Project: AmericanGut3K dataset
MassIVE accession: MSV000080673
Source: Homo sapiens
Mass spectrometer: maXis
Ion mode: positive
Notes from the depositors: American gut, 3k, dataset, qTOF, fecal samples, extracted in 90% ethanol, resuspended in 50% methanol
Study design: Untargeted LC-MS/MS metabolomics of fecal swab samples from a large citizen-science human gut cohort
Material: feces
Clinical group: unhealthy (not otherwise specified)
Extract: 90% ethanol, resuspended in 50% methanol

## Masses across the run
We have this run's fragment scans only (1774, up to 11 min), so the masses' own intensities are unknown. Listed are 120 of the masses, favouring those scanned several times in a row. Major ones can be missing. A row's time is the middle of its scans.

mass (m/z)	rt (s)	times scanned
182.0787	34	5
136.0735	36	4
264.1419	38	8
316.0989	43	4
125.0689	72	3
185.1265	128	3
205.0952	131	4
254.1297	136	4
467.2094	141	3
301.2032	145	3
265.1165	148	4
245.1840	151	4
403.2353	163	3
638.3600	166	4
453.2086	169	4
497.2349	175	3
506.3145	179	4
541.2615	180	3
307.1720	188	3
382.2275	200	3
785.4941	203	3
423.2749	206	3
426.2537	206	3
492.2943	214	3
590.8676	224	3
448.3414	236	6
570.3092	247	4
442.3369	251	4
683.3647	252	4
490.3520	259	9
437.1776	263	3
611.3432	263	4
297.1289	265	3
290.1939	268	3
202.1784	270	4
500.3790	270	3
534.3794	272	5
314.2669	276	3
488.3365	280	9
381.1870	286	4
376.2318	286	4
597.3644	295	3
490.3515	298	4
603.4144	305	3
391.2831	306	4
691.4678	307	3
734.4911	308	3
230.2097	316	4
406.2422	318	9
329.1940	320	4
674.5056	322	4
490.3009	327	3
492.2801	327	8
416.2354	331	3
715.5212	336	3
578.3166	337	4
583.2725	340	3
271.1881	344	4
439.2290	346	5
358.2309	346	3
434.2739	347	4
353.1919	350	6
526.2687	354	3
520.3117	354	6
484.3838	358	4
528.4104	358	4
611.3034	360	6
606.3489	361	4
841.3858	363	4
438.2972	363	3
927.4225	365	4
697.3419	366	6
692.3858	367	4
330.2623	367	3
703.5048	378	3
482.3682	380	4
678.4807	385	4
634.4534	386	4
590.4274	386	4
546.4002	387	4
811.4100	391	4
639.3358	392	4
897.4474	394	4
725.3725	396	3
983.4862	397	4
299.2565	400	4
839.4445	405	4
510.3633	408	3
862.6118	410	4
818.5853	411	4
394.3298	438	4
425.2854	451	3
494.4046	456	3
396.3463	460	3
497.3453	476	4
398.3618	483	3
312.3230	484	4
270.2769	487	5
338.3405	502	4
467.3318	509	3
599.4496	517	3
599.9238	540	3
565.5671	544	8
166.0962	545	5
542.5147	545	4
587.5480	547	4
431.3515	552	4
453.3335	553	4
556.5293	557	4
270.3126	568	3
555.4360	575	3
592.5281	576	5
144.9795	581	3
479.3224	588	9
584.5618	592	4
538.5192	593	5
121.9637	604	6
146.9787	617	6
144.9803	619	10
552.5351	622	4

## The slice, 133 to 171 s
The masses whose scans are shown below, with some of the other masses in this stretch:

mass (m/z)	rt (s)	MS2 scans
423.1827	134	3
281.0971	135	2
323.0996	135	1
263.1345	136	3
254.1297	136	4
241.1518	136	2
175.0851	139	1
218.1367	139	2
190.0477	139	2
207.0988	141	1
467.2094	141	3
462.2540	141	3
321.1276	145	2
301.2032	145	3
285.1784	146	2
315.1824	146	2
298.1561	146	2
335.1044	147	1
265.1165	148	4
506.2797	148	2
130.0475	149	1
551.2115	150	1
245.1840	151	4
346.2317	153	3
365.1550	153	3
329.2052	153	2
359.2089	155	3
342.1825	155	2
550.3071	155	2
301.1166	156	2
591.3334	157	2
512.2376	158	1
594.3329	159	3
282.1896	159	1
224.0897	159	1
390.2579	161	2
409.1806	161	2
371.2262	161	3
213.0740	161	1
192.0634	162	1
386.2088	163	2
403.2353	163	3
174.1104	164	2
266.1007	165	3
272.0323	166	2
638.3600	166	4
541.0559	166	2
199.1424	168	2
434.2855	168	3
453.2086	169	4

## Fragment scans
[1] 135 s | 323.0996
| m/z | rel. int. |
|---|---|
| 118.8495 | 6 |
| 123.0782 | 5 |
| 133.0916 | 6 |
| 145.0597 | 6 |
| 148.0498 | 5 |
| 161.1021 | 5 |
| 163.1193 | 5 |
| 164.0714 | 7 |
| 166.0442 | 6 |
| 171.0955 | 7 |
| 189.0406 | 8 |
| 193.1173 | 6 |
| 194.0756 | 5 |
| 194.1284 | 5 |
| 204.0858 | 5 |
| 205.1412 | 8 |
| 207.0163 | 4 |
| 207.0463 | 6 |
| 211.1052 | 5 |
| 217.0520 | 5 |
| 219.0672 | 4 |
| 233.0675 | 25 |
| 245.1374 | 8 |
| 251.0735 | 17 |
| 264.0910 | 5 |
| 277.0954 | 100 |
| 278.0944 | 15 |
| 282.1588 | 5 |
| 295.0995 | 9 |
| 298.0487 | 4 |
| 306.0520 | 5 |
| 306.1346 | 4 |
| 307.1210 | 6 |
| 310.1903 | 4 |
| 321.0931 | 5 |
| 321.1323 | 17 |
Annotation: Tentatively CC(C)(C)c1onc(OCP(=O)(O)O)c1CC(N)C(=O)O (C11H19N2O7P, [M+H]+). This scan alone may not settle the call. (p = 0.66).
Peak formulas, by exact mass: 145.0597 C5H9N2O3+; 193.1173 C7H17N2O4+; 207.0163 C5H8N2O5P+; 233.0675 C8H14N2O4P+ (C3H6O3 lost); 277.0954 C10H18N2O5P+ (CH2O2 lost)
Chance of each structure for C11H19N2O7P [M+H]+: CC(C)(C)c1onc(OCP(=O)(O)O)c1CC(N)C(=O)O (66%); none of these (34%)

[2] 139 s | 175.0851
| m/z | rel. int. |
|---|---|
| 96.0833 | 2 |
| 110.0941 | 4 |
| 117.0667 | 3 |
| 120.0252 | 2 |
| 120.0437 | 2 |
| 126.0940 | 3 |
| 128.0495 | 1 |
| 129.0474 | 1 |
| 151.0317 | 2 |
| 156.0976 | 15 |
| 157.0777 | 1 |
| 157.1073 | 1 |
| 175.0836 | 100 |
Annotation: Small ions: 128.0495 C9H6N+.

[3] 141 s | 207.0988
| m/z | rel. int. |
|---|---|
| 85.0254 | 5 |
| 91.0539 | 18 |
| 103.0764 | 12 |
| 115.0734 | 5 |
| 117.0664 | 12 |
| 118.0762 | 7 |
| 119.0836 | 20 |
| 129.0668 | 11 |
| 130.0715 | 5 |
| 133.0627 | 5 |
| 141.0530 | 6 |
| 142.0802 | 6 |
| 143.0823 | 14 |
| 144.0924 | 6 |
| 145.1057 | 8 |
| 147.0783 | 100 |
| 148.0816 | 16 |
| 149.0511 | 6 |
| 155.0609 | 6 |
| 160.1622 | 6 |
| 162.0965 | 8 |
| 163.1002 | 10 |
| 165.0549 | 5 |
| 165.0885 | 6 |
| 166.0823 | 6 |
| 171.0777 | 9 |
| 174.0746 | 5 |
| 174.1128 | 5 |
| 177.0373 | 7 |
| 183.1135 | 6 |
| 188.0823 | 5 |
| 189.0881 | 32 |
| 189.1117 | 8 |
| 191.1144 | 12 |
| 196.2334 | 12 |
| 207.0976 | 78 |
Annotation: Tentative composition C10H16NaO3+. (p = 0.86).
Peak formulas, by exact mass: 85.0254 C2H6NaO2+; 91.0539 C7H7+; 133.0627 C7H10NaO+ (C3H6O2 lost); 147.0783 C8H12NaO+ (C2H4O2 lost); 165.0885 C8H14NaO2+ (C2H2O lost); 189.0881 C10H14NaO2+ (H2O lost); 207.0976 precursor

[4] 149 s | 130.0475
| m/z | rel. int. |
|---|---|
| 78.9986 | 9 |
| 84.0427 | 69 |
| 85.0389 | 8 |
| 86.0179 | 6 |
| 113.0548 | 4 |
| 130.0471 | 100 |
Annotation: Losses from the precursor: CH2O2 to 84.0427. Small ions: 85.0389 C3H5N2O+.

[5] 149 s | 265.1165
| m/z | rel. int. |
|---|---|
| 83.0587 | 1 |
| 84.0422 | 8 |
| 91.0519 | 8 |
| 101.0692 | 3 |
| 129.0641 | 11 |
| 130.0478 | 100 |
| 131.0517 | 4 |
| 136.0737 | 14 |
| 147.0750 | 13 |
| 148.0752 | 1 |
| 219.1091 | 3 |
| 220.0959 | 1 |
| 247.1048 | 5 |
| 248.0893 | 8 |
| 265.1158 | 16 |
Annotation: [M+H]+, C13H16N2O4, NC(=O)CCC(NC(=O)Cc1ccccc1)C(=O)O, Phenylacetylglutamine [level 2]. Compound class: Carboxylic acids and derivatives.

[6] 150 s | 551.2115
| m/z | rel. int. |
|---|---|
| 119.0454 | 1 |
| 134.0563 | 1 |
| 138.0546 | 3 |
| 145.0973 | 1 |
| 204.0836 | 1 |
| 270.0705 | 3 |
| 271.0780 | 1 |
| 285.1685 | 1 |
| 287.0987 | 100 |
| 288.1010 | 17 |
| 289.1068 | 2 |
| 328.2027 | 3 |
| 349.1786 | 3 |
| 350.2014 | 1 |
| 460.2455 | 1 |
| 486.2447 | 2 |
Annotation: Appears at about the same time as scan 5, and together they fit one molecule, C13H16N2O4, as [M+H]+ there and [2M+Na]+ here. So this ion is probably C26H32N4NaO8+.

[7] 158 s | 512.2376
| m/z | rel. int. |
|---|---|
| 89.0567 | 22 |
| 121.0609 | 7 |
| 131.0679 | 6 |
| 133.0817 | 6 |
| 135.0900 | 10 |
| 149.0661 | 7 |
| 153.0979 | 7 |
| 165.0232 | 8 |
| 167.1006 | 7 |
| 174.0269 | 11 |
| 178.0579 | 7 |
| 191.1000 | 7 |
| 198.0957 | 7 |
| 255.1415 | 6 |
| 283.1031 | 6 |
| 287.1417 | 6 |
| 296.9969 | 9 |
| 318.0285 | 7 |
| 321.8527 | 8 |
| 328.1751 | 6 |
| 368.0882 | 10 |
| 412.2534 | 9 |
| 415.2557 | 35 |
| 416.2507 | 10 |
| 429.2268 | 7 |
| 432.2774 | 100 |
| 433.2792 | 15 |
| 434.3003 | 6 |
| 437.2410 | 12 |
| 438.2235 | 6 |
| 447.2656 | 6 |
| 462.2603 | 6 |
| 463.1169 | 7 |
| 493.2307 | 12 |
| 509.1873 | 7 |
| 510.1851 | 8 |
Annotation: Tentative composition C18H42NO13S+. This scan alone may not settle the call.

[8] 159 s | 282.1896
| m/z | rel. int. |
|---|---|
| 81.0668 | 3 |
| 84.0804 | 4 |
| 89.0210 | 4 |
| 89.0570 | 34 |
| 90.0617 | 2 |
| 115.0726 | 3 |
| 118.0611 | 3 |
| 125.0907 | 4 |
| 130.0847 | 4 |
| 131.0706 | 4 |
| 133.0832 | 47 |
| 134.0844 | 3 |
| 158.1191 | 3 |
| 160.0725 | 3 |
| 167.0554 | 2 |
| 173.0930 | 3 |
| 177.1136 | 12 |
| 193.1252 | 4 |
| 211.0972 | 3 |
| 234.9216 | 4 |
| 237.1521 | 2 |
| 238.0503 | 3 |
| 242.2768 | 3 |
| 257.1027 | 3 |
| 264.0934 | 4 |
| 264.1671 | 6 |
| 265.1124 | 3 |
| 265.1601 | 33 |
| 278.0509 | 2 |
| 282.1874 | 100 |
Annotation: Small ions: 84.0804 C5H10N+.

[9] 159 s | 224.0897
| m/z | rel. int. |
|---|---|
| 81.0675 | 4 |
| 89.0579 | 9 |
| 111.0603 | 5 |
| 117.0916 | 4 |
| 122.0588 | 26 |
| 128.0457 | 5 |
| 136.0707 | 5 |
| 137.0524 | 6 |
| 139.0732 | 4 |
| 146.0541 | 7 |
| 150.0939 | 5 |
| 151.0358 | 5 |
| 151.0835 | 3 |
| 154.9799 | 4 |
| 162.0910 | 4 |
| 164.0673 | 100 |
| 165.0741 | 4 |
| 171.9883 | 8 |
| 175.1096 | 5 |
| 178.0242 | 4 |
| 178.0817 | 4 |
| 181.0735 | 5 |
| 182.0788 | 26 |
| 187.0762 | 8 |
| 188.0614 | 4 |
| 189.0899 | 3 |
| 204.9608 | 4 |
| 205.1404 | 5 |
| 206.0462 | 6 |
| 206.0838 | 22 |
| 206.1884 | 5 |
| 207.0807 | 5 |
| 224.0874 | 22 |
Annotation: Losses from the precursor: C2H2O to 182.0788, C2H4O2 to 164.0673.

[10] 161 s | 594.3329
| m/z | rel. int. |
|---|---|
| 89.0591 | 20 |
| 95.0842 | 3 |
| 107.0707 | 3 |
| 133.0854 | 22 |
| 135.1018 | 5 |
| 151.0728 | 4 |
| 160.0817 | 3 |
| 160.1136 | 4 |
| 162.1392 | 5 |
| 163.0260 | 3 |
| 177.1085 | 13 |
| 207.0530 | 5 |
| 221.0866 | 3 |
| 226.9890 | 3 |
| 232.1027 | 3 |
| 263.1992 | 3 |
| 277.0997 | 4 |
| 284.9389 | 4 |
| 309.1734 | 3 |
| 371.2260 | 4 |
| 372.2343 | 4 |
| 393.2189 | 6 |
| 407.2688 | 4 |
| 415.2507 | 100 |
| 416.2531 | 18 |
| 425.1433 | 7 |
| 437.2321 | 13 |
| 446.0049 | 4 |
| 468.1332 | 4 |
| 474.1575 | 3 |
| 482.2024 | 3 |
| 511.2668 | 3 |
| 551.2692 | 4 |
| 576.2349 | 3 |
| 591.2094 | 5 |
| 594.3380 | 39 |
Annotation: Ion C24H52NO15+, likely [M+NH4]+ of C24H48O15; structure open. (p = 0.92). Class: Organooxygen compounds.
Peak formulas, by exact mass: 89.0591 C4H9O2+; 135.1018 C6H15O3+; 277.0997 C22H13+; 371.2260 C16H35O9+; 415.2507 C18H39O10+; 594.3380 precursor
Chance of each structure for C24H48O15 [M+NH4]+: OCCOCCOCCOCCOCCOCCOCCOCCOCCOC1OC(CO)C(O)C(O)C1O (in silico) (21%); none of these (79%)

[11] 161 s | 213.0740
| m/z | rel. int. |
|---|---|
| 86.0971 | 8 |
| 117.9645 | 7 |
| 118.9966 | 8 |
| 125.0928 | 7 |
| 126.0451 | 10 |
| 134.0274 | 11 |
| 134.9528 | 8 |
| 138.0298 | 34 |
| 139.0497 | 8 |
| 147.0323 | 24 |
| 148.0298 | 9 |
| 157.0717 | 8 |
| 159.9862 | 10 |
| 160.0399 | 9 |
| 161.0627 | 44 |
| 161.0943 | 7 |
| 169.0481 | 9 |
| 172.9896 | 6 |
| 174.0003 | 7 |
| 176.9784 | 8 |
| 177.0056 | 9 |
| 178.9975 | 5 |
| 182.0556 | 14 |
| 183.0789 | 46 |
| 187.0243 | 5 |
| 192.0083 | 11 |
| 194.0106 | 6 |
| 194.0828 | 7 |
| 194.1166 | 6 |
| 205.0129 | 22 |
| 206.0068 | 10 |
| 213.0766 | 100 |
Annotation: Small ions: 139.0497 C6H7N2O2+.

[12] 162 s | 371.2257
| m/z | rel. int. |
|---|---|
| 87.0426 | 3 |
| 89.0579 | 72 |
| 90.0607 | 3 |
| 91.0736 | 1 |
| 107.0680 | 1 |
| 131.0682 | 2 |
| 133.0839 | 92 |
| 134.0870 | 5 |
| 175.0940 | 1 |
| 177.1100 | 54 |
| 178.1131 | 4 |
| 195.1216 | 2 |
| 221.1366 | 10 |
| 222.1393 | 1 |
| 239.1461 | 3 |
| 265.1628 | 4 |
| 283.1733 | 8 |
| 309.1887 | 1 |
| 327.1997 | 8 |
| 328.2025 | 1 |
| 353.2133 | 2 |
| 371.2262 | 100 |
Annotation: Composition C16H35O9+; not identified further. This scan alone may not settle the call. Much of the strong signal is not assigned to this ion.

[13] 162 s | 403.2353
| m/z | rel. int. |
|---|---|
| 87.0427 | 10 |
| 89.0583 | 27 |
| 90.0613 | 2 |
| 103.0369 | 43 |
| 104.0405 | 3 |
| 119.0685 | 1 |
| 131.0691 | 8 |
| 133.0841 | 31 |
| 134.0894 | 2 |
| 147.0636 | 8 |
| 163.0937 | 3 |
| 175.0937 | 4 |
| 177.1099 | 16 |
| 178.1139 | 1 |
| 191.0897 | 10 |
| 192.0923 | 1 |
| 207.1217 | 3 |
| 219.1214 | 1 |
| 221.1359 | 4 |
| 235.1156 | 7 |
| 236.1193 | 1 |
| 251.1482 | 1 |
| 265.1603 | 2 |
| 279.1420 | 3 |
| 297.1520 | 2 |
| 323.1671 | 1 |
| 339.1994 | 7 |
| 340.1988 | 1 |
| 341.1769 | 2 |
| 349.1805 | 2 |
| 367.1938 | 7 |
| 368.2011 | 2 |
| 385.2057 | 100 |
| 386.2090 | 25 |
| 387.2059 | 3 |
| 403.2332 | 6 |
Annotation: Probably not a sample metabolite as such: magnesium adduct ion, MgC14H36N4O6Na+. (p = 0.73)

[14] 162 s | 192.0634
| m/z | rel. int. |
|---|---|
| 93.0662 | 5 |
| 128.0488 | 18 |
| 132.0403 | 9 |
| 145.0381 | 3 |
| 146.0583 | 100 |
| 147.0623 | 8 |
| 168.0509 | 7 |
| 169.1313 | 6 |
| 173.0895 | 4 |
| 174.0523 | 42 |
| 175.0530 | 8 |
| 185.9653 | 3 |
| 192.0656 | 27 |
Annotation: Losses from the precursor: H2O to 174.0523, CH2O2 to 146.0583. Small ions: 128.0488 C9H6N+.

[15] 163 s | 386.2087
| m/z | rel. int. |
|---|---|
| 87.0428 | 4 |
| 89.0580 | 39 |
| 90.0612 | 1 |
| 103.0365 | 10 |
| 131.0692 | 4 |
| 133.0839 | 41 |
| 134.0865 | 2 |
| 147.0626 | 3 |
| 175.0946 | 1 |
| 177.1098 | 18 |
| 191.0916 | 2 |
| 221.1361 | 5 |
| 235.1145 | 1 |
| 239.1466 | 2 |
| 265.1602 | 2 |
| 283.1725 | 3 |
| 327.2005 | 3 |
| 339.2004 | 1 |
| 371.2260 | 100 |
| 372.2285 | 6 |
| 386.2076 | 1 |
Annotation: Probably not a sample metabolite as such: magnesium adduct ion, MgC13H34N2O9+. (p = 0.74)

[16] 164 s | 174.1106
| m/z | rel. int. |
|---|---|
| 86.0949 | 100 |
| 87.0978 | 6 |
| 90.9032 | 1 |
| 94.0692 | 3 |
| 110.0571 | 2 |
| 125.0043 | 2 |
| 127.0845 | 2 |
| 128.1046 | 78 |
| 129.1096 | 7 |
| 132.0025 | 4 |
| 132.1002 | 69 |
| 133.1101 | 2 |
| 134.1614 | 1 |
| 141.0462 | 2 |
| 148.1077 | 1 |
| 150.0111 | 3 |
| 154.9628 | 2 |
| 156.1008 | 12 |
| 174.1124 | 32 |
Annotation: Losses from the precursor: H2O to 156.1008, C2H2O to 132.1002, CH2O2 to 128.1046.

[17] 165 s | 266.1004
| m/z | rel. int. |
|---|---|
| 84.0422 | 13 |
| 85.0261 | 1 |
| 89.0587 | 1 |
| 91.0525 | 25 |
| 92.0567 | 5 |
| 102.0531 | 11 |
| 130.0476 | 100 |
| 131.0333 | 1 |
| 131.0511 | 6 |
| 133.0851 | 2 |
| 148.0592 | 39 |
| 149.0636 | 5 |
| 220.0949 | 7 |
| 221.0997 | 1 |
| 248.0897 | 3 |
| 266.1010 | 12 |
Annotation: Neutral formula C13H15NO5 ([M+H]+); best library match N-Phenylacetylglutamic acid, SMILES O=C(O)CCC(NC(=O)Cc1ccccc1)C(=O)O. Belongs to Carboxylic acids and derivatives.
Peak formulas, by exact mass: 148.0592 C5H10NO4+; 266.1010 precursor

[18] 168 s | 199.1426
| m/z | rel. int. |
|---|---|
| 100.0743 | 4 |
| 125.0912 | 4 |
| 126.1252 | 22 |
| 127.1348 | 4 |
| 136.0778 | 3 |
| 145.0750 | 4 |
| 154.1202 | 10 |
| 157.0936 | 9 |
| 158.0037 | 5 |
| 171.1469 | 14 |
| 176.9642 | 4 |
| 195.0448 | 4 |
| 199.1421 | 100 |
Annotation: Losses from the precursor: CO to 171.1469, CH3NO to 154.1202.

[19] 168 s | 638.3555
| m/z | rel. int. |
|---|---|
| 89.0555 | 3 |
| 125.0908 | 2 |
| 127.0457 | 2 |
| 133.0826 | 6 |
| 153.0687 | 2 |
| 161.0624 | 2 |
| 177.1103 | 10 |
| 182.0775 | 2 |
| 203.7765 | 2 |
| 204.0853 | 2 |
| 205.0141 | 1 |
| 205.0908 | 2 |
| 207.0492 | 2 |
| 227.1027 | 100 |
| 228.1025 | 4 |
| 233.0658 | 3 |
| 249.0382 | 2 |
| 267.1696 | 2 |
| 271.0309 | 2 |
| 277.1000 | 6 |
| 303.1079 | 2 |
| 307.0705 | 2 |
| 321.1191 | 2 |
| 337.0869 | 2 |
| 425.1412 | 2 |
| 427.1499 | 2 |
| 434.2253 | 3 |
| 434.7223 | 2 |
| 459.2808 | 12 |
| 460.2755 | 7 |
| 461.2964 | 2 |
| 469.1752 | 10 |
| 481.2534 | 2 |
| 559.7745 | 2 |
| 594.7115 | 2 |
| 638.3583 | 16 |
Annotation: Tentative composition C26H56NO16+. This scan alone may not settle the call. Much of the strong signal is not assigned to this ion.

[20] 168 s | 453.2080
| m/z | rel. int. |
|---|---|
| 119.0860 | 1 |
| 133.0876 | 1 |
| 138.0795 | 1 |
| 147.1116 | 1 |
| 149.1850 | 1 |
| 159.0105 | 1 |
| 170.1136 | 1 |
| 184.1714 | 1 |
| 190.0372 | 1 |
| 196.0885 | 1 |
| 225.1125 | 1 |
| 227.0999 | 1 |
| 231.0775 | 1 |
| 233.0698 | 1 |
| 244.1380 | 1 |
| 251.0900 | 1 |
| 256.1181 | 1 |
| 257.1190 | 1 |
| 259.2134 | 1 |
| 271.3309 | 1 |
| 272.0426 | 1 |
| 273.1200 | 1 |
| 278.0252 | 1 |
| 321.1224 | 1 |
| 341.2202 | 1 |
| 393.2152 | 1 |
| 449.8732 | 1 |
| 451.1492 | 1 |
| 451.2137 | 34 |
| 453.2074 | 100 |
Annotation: Tentative composition C24H31F2O6+. This scan alone may not settle the call.

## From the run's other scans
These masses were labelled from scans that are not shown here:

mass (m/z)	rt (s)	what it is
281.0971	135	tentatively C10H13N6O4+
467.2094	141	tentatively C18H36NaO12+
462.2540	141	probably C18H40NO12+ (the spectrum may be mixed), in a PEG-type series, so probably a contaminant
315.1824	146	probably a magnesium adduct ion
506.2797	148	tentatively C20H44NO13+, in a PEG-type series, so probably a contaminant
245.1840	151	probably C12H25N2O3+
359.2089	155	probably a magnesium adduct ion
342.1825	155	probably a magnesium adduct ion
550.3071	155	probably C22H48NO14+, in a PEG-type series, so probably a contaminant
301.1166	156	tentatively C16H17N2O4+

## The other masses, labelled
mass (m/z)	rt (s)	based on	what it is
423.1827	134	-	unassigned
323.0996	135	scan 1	tentatively CC(C)(C)c1onc(OCP(=O)(O)O)c1CC(N)C(=O)O, C11H19N2O7P [M+H]+
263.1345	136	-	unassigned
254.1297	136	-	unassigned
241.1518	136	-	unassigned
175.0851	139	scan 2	unassigned
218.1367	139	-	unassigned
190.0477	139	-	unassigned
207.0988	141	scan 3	tentatively C10H16NaO3+
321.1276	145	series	likely an ethoxylated polymer, one of a series 44.026 Da apart in neutral mass
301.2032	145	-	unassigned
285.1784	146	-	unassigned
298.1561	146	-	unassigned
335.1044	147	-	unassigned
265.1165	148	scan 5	putatively Phenylacetylglutamine, C13H16N2O4 [M+H]+
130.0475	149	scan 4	unassigned
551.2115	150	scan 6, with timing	probably [2M+Na]+ of the molecule that gives 265.1165 (putatively Phenylacetylglutamine)
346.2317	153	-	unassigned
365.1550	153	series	likely an ethoxylated polymer, one of a series 44.026 Da apart in neutral mass
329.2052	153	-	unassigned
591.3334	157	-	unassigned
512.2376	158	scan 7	tentatively C18H42NO13S+
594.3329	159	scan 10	probably C24H48O15 [M+NH4]+, in a PEG-type series, so probably a contaminant
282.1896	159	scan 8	unassigned
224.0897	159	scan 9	unassigned
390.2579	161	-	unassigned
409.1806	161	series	likely an ethoxylated polymer, one of a series 44.026 Da apart in neutral mass
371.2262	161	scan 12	probably C16H35O9+ (the spectrum may be mixed)
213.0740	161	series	likely an ethoxylated polymer, one of a series 44.026 Da apart in neutral mass
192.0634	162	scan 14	unassigned
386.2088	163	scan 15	probably a magnesium adduct ion
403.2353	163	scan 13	probably a magnesium adduct ion
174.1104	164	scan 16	unassigned
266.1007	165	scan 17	putatively N-Phenylacetylglutamic acid, C13H15NO5 [M+H]+
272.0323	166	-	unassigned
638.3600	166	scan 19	tentatively C26H56NO16+ (the spectrum may be mixed), in a PEG-type series, so probably a contaminant
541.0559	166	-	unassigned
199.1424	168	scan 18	unassigned
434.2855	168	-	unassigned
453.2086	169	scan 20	tentatively C24H31F2O6+, in a PEG-type series, so probably a contaminant

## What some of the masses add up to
- At 148 s, 2 masses probably come from one molecule, putatively Phenylacetylglutamine (C13H16N2O4): 265.1165 [M+H]+ and 551.2115 [2M+Na]+.